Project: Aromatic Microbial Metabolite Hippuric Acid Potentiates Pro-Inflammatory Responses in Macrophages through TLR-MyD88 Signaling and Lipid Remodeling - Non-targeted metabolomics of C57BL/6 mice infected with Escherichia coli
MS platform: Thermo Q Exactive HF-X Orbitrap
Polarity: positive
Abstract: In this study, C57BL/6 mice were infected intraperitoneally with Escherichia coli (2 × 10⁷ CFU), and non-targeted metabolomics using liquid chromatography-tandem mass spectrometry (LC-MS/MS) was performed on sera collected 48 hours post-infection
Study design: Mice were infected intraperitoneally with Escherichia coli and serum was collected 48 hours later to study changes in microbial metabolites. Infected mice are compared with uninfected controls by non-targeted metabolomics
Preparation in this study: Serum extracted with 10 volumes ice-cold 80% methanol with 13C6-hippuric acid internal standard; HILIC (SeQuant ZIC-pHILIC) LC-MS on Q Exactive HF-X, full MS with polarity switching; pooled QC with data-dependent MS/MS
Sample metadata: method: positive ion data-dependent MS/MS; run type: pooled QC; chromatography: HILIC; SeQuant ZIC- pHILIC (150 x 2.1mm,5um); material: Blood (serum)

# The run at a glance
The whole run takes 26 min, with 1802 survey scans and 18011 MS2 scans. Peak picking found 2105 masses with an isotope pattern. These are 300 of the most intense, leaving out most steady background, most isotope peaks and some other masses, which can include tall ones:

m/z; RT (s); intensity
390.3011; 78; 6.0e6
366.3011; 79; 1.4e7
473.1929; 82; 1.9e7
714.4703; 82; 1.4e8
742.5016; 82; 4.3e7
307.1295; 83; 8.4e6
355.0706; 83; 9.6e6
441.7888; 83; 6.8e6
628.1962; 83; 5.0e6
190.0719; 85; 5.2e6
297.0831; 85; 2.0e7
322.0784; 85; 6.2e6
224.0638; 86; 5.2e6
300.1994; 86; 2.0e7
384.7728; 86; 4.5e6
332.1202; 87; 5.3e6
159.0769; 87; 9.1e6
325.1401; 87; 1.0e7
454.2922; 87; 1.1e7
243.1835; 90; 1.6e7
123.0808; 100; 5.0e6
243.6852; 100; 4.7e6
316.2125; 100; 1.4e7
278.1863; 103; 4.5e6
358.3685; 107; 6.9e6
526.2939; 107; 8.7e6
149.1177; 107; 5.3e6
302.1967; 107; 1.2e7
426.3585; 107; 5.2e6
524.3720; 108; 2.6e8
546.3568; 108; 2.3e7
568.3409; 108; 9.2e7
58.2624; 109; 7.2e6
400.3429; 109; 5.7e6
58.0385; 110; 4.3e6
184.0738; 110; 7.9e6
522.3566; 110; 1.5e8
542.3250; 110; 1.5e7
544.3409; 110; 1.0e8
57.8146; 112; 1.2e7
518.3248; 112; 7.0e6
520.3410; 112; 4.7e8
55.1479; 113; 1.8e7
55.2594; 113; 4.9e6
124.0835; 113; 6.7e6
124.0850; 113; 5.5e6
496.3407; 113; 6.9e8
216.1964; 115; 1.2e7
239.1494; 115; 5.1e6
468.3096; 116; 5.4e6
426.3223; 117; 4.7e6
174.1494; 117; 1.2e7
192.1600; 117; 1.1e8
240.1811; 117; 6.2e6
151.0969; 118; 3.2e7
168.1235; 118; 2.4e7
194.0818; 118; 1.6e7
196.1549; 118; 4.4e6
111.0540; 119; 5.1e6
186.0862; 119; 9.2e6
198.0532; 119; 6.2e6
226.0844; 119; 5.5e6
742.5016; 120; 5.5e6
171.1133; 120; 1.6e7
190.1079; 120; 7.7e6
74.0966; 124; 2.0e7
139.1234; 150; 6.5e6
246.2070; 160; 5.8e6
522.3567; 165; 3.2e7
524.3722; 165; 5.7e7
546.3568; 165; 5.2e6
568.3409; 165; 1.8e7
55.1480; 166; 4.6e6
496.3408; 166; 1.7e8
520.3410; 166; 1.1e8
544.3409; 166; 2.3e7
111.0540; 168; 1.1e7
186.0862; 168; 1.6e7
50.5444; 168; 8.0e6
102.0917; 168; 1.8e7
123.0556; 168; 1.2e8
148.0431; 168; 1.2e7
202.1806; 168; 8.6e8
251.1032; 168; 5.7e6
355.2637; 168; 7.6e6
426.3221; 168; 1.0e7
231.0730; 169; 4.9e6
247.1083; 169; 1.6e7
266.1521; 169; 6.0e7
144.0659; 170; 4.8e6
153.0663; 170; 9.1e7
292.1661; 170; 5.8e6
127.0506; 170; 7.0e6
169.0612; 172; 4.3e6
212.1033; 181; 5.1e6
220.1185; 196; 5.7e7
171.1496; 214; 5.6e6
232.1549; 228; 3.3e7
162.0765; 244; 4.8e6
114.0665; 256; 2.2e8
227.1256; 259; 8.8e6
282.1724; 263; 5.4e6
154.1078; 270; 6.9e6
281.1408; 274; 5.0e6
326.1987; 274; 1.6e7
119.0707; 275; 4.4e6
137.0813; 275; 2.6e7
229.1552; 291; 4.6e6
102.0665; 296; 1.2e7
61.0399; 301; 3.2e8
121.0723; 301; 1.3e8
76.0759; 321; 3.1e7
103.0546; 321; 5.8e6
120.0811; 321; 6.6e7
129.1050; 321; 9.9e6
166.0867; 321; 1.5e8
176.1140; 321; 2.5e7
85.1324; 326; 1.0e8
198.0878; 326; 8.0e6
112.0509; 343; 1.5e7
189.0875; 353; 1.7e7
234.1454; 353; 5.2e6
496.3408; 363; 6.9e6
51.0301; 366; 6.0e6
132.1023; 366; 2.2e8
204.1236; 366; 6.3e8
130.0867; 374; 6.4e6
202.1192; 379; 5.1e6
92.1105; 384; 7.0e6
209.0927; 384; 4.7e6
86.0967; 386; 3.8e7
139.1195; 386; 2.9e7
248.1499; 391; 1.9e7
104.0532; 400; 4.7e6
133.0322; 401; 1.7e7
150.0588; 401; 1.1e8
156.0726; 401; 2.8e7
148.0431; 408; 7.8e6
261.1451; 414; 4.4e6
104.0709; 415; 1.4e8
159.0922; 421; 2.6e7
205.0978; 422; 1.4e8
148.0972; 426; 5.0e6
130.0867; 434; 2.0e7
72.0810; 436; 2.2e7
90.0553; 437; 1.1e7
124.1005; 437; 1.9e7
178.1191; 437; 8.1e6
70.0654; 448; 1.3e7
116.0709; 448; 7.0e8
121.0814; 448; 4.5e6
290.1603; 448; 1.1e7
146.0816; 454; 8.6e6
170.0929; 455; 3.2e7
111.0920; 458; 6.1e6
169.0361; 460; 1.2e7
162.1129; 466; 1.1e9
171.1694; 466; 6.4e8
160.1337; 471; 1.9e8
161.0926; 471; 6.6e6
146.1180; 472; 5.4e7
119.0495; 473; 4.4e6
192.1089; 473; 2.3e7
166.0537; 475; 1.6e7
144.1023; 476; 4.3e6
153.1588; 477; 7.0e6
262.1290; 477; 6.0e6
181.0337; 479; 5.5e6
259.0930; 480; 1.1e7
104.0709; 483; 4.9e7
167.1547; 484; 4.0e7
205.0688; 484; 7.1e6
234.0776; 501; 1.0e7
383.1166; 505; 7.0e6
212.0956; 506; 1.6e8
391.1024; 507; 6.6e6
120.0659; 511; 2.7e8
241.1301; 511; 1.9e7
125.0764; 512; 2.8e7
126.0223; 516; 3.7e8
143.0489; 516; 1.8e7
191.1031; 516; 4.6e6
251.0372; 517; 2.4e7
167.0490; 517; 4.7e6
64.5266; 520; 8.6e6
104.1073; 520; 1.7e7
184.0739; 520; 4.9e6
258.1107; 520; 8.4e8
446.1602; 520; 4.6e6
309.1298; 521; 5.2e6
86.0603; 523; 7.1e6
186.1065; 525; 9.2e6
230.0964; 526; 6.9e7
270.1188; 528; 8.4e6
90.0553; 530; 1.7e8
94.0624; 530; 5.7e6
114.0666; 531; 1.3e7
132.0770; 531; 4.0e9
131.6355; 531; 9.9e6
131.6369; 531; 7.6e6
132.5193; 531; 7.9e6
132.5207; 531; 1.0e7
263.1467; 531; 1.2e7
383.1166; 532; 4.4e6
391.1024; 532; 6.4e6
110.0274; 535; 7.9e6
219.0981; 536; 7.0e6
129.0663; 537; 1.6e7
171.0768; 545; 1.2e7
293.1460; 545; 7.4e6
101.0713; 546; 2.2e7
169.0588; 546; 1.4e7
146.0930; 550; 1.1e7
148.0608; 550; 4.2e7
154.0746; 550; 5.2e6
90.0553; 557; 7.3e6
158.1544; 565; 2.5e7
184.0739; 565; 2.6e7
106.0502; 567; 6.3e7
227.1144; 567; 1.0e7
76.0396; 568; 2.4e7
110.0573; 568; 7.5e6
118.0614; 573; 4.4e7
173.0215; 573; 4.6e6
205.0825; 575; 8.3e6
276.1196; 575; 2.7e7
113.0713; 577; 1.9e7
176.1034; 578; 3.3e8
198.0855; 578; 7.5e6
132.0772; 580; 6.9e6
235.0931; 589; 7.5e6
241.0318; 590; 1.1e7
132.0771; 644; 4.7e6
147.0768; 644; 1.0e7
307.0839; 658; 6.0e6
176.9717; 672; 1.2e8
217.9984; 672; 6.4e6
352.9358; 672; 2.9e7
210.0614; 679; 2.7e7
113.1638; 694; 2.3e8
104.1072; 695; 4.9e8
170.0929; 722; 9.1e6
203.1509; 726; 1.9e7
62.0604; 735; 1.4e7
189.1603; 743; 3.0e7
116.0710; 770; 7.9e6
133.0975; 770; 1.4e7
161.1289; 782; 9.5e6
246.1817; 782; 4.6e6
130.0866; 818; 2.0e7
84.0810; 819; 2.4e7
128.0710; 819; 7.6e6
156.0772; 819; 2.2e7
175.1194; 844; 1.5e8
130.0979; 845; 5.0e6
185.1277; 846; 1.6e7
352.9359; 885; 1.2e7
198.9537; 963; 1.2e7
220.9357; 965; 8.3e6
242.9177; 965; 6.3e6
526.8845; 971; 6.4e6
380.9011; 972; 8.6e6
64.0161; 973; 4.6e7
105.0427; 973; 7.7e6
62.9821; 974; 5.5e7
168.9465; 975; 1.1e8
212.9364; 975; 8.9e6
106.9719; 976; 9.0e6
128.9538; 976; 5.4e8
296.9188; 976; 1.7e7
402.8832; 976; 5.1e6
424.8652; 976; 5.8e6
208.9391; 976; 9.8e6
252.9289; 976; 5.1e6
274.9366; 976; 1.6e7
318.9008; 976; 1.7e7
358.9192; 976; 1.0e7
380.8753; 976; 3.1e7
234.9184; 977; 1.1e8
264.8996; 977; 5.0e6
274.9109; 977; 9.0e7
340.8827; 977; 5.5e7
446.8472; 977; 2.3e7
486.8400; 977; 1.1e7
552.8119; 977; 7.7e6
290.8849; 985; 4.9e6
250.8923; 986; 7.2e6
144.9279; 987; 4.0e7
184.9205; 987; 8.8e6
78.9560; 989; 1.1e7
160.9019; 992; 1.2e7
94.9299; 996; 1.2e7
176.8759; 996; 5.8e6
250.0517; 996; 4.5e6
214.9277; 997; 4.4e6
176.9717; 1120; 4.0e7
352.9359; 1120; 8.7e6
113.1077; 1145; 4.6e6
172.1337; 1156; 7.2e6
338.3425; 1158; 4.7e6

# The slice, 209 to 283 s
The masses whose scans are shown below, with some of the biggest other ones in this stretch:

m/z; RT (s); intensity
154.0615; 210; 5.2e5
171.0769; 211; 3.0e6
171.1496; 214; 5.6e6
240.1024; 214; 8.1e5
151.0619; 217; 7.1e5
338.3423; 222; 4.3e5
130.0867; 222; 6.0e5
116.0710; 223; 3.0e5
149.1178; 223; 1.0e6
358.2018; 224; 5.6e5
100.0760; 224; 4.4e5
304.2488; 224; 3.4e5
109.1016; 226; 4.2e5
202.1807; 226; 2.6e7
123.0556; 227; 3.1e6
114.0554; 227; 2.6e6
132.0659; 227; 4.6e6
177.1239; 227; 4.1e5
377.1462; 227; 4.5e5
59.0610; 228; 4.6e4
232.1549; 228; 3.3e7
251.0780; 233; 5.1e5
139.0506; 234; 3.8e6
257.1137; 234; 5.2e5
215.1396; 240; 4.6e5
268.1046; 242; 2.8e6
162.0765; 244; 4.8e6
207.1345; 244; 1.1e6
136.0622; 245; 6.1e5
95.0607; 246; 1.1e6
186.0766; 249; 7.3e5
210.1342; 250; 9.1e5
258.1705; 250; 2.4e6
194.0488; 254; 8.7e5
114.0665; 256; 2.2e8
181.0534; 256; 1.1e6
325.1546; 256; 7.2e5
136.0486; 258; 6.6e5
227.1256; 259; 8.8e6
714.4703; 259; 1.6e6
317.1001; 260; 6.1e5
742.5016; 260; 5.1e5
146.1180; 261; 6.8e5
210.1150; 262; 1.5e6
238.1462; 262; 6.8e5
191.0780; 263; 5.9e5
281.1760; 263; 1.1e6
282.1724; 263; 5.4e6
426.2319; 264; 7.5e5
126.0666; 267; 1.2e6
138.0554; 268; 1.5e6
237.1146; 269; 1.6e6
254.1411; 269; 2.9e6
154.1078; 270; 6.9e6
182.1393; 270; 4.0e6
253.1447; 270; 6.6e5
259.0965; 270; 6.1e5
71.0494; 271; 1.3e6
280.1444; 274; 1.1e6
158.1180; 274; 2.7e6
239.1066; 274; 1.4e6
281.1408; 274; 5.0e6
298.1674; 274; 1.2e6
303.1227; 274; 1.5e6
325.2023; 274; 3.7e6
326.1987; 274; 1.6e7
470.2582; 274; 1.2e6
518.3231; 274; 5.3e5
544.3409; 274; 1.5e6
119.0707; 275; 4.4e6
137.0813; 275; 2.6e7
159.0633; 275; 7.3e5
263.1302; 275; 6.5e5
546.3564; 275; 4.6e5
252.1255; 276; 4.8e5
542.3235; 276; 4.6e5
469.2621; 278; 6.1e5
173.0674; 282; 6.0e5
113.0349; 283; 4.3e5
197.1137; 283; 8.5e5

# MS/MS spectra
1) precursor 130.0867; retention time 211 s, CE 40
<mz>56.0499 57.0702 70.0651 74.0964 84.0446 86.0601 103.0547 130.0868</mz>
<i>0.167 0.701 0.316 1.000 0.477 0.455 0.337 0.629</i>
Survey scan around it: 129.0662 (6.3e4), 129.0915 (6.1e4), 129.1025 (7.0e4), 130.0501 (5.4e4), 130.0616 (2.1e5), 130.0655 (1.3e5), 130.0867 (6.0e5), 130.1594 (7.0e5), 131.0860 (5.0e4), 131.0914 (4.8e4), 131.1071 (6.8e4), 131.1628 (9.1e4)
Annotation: The ion is C6H12NO2+. (p = 0.99).
Peaks:
- 130.0868: C6H12NO2+ (precursor)
- 86.0601: C4H8NO+
- 84.0446: C4H6NO+
- 74.0964: C4H12N+
- 70.0651: C4H8N+
- 57.0702: C4H9+
- 56.0499: C3H6N+

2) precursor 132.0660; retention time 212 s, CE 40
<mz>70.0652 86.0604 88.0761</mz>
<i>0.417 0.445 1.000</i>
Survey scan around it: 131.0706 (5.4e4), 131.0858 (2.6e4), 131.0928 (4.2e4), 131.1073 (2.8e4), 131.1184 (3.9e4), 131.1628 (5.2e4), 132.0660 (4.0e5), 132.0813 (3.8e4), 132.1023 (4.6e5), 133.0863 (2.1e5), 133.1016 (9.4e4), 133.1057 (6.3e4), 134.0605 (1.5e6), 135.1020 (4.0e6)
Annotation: Likely formula C5H9NO3 ([M+H]+, ion C5H10NO3+). (p = 0.90) The spectrum may be mixed.
Peaks:
- 88.0761: C4H10NO+
- 86.0604: C4H8NO+
- 70.0652: C4H8N+

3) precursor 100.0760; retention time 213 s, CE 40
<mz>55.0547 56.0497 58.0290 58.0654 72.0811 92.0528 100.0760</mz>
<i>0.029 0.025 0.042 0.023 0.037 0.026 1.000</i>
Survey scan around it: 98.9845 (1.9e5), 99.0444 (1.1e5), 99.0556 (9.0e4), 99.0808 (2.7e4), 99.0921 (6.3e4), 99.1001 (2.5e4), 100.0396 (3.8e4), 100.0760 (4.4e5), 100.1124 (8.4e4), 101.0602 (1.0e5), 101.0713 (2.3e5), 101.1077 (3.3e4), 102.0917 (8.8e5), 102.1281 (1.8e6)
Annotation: The ion is C5H10NO+. (p = 1.00).
Possible structures for C5H9NO [M+H]+ (probability):
- 3-propan-2-ylaziridin-2-one, CC(C)C1NC1=O 7%
- alpha-Valerolactam, CCCC1NC1=O 5%
- 1-Formylpyrrolidine, O=CN1CCCC1 5%
- none of these 83%
Peaks:
- 100.0760: C5H10NO+ (precursor)
- 72.0811: C4H10N+
- 58.0654: C3H8N+
- 58.0290: C2H4NO+
- 56.0497: C3H6N+
- 55.0547: C4H7+

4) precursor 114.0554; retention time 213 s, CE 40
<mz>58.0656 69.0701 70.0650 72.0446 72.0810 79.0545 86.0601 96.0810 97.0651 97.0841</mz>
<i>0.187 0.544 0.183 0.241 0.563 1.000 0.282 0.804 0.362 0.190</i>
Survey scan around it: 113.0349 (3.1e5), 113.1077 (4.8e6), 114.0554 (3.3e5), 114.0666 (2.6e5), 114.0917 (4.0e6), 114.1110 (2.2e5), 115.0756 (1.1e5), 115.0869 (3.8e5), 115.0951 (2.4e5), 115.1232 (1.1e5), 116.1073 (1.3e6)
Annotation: Likely formula C5H7NO2 ([M+H]+, ion C5H8NO2+). The spectrum may be mixed.

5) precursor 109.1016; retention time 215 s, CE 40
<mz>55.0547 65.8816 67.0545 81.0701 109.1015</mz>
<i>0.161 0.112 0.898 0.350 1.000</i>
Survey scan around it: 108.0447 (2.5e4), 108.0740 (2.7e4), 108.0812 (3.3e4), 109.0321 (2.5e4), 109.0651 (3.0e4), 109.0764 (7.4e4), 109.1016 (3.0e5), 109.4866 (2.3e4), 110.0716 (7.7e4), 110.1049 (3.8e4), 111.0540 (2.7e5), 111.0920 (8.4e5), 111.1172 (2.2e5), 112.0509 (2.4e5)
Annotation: The ion is C8H13+. (p = 1.00).
Peaks:
- 109.1015: C8H13+ (precursor)
- 81.0701: C6H9+
- 67.0545: C5H7+
- 55.0547: C4H7+

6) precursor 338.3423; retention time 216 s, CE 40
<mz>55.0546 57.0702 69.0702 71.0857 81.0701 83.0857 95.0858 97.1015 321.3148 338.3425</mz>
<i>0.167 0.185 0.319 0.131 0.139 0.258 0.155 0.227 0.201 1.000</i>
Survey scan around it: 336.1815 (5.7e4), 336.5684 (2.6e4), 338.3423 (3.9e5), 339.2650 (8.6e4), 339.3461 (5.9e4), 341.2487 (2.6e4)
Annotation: Level 3: C22H43NO | [M+H]+ | FA 22:1 amide or isomer. Double-bond position and branching are not determined. Class: fatty acid amide.
Peaks:
- 338.3425: C22H44NO+ (precursor)
- 97.1015: C7H13+
- 95.0858: C7H11+
- 83.0857: C6H11+
- 81.0701: C6H9+
- 71.0857: C5H11+
- 69.0702: C5H9+
- 57.0702: C4H9+
- 55.0546: C4H7+

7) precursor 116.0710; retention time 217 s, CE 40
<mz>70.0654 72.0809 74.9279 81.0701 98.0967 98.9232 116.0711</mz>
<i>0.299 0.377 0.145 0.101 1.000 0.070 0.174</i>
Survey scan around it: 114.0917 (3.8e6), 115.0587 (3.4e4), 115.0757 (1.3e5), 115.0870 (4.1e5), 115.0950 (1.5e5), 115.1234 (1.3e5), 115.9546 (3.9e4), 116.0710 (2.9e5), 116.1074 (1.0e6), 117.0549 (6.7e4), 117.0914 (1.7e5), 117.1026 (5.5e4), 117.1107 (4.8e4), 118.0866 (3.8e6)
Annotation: Likely formula C5H9NO2 ([M+H]+, ion C5H10NO2+). The spectrum may be mixed.

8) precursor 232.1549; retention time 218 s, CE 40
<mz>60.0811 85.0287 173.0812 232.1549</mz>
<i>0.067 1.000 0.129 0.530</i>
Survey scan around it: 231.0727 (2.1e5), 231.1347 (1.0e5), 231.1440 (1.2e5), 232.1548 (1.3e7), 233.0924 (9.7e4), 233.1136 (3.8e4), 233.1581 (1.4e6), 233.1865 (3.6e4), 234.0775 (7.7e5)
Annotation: CAR 4:0, C11H22NO4, [M]+ (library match). The spectrum gives chain length, not branching or attachment site. Class: acylcarnitine.
Peaks:
- 232.1549: C11H22NO4+ (precursor)
- 173.0812: C8H13O4+
- 85.0287: C4H5O2+
- 60.0811: C3H10N+

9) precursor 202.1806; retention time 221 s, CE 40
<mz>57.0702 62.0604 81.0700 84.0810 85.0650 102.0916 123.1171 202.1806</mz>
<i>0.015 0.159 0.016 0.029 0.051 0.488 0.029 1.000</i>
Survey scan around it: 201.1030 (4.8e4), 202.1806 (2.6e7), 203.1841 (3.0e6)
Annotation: [M+H]+, C11H23NO2, C(O)CN1C(C)(C)CC(O)CC1(C)C, 4-Hydroxy-1-(2-hydroxyethyl)-2,2,6,6-tetramethylpiperidine [level 2] Stereochemistry is not determined.
Peaks:
- 202.1806: C11H24NO2+ (precursor)
- 123.1171: C9H15+
- 102.0916: C5H12NO+
- 85.0650: C5H9O+
- 84.0810: C5H10N+ tetrahydropyridinium (piperidine type)
- 81.0700: C6H9+
- 62.0604: C2H8NO+

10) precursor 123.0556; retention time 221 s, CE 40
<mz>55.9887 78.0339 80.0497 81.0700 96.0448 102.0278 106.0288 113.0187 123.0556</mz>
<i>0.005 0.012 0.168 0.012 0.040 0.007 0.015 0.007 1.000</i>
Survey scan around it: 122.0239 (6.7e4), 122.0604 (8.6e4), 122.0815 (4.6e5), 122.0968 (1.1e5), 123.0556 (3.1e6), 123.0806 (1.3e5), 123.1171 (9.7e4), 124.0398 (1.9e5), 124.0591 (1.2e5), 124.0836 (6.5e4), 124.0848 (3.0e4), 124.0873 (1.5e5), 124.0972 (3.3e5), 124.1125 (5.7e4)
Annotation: The ion is C6H7N2O+. (p = 1.00). Class: Pyridines and derivatives.
Peaks:
- 123.0556: C6H7N2O+ (precursor)
- 106.0288: C6H4NO+
- 96.0448: C5H6NO+
- 80.0497: C5H6N+
- 78.0339: C5H4N+

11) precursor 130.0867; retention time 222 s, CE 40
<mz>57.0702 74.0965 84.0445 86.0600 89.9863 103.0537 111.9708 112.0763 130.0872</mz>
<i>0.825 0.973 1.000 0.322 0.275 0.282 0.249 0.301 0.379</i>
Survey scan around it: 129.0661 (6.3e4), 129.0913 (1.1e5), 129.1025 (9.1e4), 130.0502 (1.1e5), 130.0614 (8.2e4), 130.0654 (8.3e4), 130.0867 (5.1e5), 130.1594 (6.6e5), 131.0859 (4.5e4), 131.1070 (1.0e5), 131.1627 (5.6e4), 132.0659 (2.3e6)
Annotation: Likely formula C6H11NO2 ([M+H]+, ion C6H12NO2+). (p = 0.83) The spectrum may be mixed.
Peaks:
- 130.0872: C6H12NO2+ (precursor)
- 112.0763: C6H10NO+
- 86.0600: C4H8NO+
- 84.0445: C4H6NO+
- 74.0965: C4H12N+
- 57.0702: C4H9+

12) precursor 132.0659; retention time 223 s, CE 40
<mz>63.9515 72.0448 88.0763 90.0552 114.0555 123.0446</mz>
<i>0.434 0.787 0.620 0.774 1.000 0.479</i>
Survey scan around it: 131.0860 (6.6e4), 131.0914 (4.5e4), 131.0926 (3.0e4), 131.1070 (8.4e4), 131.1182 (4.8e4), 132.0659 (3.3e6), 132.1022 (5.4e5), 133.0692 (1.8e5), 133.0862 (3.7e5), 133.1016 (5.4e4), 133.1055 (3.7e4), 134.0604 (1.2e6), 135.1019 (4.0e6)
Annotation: The ion is C5H10NO3+. (p = 1.00). Class: Carboxylic acids and derivatives.
Peaks:
- 114.0555: C5H8NO2+
- 90.0552: C3H8NO2+
- 88.0763: C4H10NO+
- 72.0448: C3H6NO+

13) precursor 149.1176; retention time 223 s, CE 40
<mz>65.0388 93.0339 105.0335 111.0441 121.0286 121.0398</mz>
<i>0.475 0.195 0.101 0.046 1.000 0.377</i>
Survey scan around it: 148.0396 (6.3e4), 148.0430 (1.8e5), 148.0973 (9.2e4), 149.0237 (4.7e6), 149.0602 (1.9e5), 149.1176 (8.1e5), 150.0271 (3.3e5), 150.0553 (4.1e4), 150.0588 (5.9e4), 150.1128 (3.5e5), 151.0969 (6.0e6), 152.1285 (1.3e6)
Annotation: Tentative composition C7H17O3+. The spectrum may be mixed.

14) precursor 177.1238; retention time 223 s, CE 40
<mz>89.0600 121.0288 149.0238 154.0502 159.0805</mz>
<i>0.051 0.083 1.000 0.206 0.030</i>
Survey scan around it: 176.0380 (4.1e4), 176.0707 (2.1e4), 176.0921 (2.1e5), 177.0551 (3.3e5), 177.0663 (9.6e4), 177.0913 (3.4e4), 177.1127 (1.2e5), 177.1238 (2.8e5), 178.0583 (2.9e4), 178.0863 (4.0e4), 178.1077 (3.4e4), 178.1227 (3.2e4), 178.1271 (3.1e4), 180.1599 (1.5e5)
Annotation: Low-mass fragments fit 89.0600 C4H9O2+. The spectrum may be mixed.

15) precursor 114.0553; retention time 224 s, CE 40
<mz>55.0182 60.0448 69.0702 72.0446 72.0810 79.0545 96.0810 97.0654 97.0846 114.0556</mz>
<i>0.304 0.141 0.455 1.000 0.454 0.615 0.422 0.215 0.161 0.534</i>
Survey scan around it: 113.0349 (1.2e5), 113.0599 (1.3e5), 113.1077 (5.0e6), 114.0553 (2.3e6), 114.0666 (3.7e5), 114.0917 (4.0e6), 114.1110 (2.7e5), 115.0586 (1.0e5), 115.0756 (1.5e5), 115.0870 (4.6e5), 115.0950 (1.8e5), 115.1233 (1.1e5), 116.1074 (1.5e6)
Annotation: Likely formula C5H7NO2 ([M+H]+, ion C5H8NO2+). The spectrum may be mixed.

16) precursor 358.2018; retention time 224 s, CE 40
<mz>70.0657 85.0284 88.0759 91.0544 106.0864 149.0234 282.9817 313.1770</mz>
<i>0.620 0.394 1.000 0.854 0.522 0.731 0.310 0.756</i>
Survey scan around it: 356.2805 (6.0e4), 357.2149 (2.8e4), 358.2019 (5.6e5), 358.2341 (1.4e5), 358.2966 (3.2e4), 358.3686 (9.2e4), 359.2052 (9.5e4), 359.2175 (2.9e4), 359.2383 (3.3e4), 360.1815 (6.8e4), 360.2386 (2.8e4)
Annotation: Tentative composition C21H28NO4+. This scan alone may not settle the call. (p = 0.74).
Peaks:
- 149.0234: C8H5O3+
- 106.0864: C4H12NO2+
- 91.0544: C7H7+
- 88.0759: C4H10NO+
- 85.0284: C4H5O2+
- 70.0657: C4H8N+

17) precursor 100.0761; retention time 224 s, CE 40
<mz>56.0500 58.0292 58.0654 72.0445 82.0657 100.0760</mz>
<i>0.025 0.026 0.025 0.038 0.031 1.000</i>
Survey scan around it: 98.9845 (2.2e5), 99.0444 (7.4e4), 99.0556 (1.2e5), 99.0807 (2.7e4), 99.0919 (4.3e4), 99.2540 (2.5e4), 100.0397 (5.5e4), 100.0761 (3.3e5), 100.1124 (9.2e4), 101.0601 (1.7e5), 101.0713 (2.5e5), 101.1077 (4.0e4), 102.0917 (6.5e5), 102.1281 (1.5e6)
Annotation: The ion is C5H10NO+. (p = 1.00).
Peaks:
- 100.0760: C5H10NO+ (precursor)
- 82.0657: C5H8N+
- 72.0445: C3H6NO+
- 58.0654: C3H8N+
- 58.0292: C2H4NO+
- 56.0500: C3H6N+

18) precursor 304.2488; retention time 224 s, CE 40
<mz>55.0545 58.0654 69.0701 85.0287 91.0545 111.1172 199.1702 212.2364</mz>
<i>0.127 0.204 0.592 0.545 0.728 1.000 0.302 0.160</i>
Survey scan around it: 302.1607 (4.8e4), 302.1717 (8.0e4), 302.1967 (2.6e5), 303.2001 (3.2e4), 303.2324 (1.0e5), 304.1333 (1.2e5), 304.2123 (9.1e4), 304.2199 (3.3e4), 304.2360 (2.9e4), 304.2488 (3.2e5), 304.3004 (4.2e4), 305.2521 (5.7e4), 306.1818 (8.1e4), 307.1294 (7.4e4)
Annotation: The ion is C16H34NO4+. (p = 0.99).
Peaks:
- 199.1702: C12H23O2+
- 111.1172: C8H15+
- 91.0545: C7H7+
- 85.0287: C4H5O2+
- 69.0701: C5H9+
- 55.0545: C4H7+

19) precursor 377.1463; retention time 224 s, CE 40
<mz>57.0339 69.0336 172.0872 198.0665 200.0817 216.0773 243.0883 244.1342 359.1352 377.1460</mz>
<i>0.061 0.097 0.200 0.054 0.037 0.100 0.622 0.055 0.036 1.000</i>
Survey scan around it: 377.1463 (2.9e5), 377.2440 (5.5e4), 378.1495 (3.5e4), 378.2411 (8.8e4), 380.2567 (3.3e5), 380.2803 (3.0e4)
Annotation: Riboflavin, C17H20N4O6, [M+H]+, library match (level 2). SMILES Cc1cc2nc3c(=O)[nH]c(=O)nc-3n(CC(O)C(O)C(O)CO)c2cc1C Regioisomers cannot be ruled out by MS2. Compound class: Organoheterocyclic compounds > Pteridines and derivatives.
Peaks:
- 377.1460: C17H21N4O6+ (precursor)
- 359.1352: C17H19N4O5+
- 243.0883: C12H11N4O2+ (*n1c2nc(=O)[nH]c(=O)c-2nc2cc(C)c(C)cc21)
- 200.0817: C11H10N3O+
- 198.0665: C11H8N3O+
- 172.0872: C10H10N3+
- 69.0336: C4H5O+
- 57.0339: C3H5O+

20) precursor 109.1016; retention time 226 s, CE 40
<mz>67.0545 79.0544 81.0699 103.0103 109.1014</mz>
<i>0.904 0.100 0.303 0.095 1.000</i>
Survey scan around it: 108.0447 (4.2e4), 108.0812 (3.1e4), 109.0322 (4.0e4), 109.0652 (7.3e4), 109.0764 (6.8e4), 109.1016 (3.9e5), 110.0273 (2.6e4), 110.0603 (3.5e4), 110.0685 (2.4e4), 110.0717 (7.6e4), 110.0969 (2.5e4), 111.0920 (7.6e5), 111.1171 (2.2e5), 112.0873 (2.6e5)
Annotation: The ion is C8H13+. May be an in-source fragment. (p = 1.00).
Peaks:
- 109.1014: C8H13+ (precursor)
- 81.0699: C6H9+
- 79.0544: C6H7+
- 67.0545: C5H7+

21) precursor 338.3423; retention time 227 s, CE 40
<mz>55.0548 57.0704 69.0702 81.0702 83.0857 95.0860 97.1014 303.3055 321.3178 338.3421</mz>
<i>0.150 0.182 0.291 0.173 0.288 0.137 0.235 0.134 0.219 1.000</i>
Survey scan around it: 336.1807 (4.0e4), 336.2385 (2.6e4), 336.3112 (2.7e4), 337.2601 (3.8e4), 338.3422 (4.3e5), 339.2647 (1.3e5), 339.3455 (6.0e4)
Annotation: Lipid FA 22:1 amide (C22H43NO, [M+H]+), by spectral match. (fatty acid amide).
Peaks:
- 338.3421: C22H44NO+ (precursor)
- 303.3055: C22H39+
- 97.1014: C7H13+
- 95.0860: C7H11+
- 83.0857: C6H11+
- 81.0702: C6H9+
- 69.0702: C5H9+
- 57.0704: C4H9+
- 55.0548: C4H7+

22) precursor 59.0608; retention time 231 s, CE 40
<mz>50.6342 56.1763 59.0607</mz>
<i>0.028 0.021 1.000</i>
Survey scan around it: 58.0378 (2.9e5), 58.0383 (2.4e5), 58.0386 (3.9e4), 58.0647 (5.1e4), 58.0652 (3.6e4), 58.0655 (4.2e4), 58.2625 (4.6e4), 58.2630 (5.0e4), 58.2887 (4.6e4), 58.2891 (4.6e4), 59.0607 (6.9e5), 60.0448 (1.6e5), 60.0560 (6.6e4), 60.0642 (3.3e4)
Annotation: The ion is C2H7N2+. May be an in-source fragment.

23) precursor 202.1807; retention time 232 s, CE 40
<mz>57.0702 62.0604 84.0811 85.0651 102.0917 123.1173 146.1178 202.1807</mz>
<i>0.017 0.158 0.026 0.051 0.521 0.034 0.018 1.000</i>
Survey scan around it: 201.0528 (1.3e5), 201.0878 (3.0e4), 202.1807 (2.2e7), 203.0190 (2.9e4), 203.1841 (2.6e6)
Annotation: Level 2: 4-Hydroxy-1-(2-hydroxyethyl)-2,2,6,6-tetramethylpiperidine | C11H23NO2 | [M+H]+ | CC1(C)CC(O)CC(C)(C)N1CCO.
Peaks:
- 202.1807: C11H24NO2+ (precursor)
- 146.1178: C7H16NO2+
- 123.1173: C9H15+
- 102.0917: C5H12NO+
- 85.0651: C5H9O+
- 84.0811: C5H10N+ tetrahydropyridinium (piperidine type)
- 62.0604: C2H8NO+

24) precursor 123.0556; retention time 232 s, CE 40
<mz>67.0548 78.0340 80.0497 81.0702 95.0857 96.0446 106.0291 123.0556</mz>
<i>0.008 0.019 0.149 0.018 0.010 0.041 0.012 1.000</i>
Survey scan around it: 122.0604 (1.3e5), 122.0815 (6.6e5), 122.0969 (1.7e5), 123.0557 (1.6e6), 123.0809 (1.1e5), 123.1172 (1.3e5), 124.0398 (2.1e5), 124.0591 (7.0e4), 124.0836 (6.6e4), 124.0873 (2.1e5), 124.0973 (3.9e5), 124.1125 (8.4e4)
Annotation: The ion is C6H7N2O+. (p = 1.00). Class: Pyridines and derivatives.
Peaks:
- 123.0556: C6H7N2O+ (precursor)
- 106.0291: C6H4NO+
- 96.0446: C5H6NO+
- 80.0497: C5H6N+
- 78.0340: C5H4N+
- 67.0548: C5H7+

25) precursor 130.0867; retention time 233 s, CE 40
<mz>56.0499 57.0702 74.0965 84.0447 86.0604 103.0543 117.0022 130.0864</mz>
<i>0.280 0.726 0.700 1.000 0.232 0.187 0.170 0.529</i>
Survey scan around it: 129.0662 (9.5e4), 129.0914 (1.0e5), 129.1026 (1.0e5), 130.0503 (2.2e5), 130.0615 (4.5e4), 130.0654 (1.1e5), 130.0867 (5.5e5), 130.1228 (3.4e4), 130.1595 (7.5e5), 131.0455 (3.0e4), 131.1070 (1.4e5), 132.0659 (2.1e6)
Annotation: Likely formula C6H11NO2 ([M+H]+, ion C6H12NO2+). (p = 0.82) The spectrum may be mixed.
Peaks:
- 130.0864: C6H12NO2+ (precursor)
- 86.0604: C4H8NO+
- 84.0447: C4H6NO+
- 74.0965: C4H12N+
- 57.0702: C4H9+
- 56.0499: C3H6N+

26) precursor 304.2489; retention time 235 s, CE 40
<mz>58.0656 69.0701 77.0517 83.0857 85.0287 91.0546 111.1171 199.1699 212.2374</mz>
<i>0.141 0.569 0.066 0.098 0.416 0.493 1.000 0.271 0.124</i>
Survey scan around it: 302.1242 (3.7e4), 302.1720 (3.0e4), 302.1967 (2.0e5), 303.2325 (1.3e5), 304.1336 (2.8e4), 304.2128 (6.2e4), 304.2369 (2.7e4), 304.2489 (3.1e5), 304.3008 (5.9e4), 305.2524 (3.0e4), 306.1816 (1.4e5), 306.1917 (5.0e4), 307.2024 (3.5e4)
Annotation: The ion is C16H34NO4+. (p = 0.99).
Peaks:
- 212.2374: C14H30N+
- 199.1699: C12H23O2+
- 111.1171: C8H15+
- 91.0546: C7H7+
- 85.0287: C4H5O2+
- 83.0857: C6H11+
- 69.0701: C5H9+

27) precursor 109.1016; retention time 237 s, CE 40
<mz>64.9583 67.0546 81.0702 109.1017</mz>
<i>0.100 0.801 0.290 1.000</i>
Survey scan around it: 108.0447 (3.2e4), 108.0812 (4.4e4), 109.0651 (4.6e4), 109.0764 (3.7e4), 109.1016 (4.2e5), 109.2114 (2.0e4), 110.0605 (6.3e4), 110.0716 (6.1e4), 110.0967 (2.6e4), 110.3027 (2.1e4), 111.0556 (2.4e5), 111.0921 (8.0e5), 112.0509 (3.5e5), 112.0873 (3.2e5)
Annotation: The ion is C8H13+. May be an in-source fragment. (p = 0.94).
Peaks:
- 109.1017: C8H13+ (precursor)
- 81.0702: C6H9+
- 67.0546: C5H7+

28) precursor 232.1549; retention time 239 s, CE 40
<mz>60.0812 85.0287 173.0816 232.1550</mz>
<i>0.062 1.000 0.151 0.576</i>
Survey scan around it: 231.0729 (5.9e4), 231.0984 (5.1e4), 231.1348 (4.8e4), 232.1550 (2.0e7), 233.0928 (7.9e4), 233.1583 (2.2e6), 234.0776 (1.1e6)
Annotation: [M]+ of CAR 4:0, C11H22NO4; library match, given at the level the spectrum supports. (acylcarnitine).
Peaks:
- 232.1550: C11H22NO4+ (precursor)
- 173.0816: C8H13O4+
- 85.0287: C4H5O2+
- 60.0812: C3H10N+

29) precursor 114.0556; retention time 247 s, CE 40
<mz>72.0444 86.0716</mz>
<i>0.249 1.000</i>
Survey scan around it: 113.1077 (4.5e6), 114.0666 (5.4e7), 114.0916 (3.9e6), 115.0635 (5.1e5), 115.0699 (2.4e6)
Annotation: Tentative composition C5H8NO2+. This scan alone may not settle the call. The spectrum may be mixed.

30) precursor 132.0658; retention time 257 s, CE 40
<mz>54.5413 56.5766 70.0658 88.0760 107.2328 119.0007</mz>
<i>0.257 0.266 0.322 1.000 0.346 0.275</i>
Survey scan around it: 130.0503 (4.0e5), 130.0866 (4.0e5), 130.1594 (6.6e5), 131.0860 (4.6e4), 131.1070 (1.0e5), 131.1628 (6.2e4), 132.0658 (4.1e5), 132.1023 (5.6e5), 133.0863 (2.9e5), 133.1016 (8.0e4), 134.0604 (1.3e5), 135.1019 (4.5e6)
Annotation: Likely formula C5H9NO3 ([M+H]+, ion C5H10NO3+). (p = 0.88) The spectrum may be mixed.
Peaks:
- 88.0760: C4H10NO+
- 70.0658: C4H8N+

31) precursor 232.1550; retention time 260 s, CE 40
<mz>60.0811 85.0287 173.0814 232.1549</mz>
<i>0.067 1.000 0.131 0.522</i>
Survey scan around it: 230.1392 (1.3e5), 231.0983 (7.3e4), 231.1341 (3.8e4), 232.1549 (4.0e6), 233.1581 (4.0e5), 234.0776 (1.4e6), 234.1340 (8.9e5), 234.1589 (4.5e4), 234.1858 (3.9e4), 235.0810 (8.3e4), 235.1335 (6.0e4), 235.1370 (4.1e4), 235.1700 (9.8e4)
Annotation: CAR 4:0, C11H22NO4, [M]+ (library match). The spectrum gives chain length, not branching or attachment site. (acylcarnitine).
Peaks:
- 232.1549: C11H22NO4+ (precursor)
- 173.0814: C8H13O4+
- 85.0287: C4H5O2+
- 60.0811: C3H10N+

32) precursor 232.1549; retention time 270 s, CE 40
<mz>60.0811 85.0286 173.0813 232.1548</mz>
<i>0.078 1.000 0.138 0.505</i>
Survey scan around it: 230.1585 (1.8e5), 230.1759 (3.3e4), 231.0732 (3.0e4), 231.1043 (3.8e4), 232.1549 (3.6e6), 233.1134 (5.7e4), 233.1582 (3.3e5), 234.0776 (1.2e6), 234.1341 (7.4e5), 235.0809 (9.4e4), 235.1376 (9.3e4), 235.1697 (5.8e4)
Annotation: C11H22NO4, seen as [M]+: CAR 4:0. The spectrum gives chain length, not branching or attachment site. (acylcarnitine).
Peaks:
- 232.1548: C11H22NO4+ (precursor)
- 173.0813: C8H13O4+
- 85.0286: C4H5O2+
- 60.0811: C3H10N+

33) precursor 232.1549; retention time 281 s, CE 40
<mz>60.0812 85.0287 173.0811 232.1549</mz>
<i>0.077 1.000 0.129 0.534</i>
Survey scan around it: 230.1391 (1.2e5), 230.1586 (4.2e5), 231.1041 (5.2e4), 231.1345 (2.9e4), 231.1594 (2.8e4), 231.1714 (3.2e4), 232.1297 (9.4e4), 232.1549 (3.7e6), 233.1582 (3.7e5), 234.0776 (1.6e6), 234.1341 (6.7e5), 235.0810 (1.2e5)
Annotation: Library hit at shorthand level: CAR 4:0 | C11H22NO4 | [M]+. Branching and the place of the chain on the backbone are not determined. Belongs to acylcarnitine.
Peaks:
- 232.1549: C11H22NO4+ (precursor)
- 173.0811: C8H13O4+
- 85.0287: C4H5O2+
- 60.0812: C3H10N+

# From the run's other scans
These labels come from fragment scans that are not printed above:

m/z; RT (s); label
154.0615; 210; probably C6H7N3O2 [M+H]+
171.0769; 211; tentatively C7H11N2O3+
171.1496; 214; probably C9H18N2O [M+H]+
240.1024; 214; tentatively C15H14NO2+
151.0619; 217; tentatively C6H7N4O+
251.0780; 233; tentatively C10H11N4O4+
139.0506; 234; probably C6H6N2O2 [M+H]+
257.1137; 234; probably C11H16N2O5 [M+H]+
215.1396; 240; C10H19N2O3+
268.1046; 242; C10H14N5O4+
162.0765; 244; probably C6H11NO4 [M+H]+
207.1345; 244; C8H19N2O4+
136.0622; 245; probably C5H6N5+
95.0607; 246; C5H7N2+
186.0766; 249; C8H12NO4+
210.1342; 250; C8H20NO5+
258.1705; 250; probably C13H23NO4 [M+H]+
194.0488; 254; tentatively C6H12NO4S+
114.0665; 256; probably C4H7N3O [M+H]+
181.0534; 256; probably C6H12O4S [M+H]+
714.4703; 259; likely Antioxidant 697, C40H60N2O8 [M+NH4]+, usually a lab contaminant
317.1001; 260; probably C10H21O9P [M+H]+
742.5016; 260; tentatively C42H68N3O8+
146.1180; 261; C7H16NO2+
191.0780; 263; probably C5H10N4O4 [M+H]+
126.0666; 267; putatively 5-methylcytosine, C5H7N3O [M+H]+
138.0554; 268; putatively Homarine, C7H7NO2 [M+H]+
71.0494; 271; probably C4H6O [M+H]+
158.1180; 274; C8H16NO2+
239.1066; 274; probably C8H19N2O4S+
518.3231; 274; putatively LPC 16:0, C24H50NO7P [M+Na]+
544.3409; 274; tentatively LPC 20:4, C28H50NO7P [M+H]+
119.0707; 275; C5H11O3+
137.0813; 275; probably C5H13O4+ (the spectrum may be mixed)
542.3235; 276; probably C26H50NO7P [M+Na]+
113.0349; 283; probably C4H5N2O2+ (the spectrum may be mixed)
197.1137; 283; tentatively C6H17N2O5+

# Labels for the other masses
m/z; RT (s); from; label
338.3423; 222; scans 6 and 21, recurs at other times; putatively FA 22:1 amide, C22H43NO [M+H]+, usually a lab contaminant (perhaps background, or a peak's tail)
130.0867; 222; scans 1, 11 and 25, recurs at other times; probably C6H11NO2 [M+H]+ (the spectrum may be mixed) (perhaps background, or a peak's tail)
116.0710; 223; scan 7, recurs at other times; probably C5H9NO2 [M+H]+ (the spectrum may be mixed) (perhaps background, or a peak's tail)
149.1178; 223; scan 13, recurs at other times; tentatively C7H17O3+ (the spectrum may be mixed) (perhaps background, or a peak's tail)
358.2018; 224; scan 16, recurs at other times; tentatively C21H28NO4+ (perhaps background, or a peak's tail)
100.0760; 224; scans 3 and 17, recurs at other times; C5H10NO+ (perhaps background, or a peak's tail)
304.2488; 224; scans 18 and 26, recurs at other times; C16H34NO4+ (perhaps background, or a peak's tail)
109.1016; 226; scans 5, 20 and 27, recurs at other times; C8H13+ (perhaps background, or a peak's tail)
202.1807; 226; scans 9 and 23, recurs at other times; putatively 4-Hydroxy-1-(2-hydroxyethyl)-2,2,6,6-tetramethylpiperidine, C11H23NO2 [M+H]+, usually a lab contaminant (perhaps background, or a peak's tail)
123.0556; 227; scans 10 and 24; C6H7N2O+
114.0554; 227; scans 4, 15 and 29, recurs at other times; probably C5H7NO2 [M+H]+ (the spectrum may be mixed) (perhaps background, or a peak's tail)
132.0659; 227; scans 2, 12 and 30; probably C5H9NO3 [M+H]+ (the spectrum may be mixed)
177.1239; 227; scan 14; unassigned
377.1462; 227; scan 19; putatively Riboflavin, C17H20N4O6 [M+H]+
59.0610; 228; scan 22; probably C2H7N2+
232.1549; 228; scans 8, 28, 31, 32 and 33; putatively CAR 4:0, C11H22NO4 [M]+
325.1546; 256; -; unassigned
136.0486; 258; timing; probably [M+Na]+ of the molecule that gives 114.0665 (C4H7N3O)
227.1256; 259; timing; probably [2M+H]+ of the molecule that gives 114.0665 (C4H7N3O)
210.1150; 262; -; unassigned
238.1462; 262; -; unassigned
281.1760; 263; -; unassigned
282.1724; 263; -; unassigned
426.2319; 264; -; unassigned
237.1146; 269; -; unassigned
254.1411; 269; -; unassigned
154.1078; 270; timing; probably [M+NH4]+ of the molecule that gives 137.0813 (C5H12O4)
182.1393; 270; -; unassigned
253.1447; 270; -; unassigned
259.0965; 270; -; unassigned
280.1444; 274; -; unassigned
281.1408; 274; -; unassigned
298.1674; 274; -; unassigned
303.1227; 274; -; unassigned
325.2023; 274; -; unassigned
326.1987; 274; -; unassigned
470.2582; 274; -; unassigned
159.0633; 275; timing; probably [M+Na]+ of the molecule that gives 137.0813 (C5H12O4)
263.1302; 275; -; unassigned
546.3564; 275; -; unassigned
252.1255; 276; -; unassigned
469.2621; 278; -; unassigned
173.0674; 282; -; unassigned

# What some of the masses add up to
- At 256 s, 3 masses probably come from one molecule, C4H7N3O: 114.0665 [M+H]+, 136.0486 [M+Na]+ and 227.1256 [2M+H]+.
- At 275 s, 3 masses probably come from one molecule, C5H12O4: 137.0813 [M+H]+, 159.0633 [M+Na]+ and 154.1078 [M+NH4]+.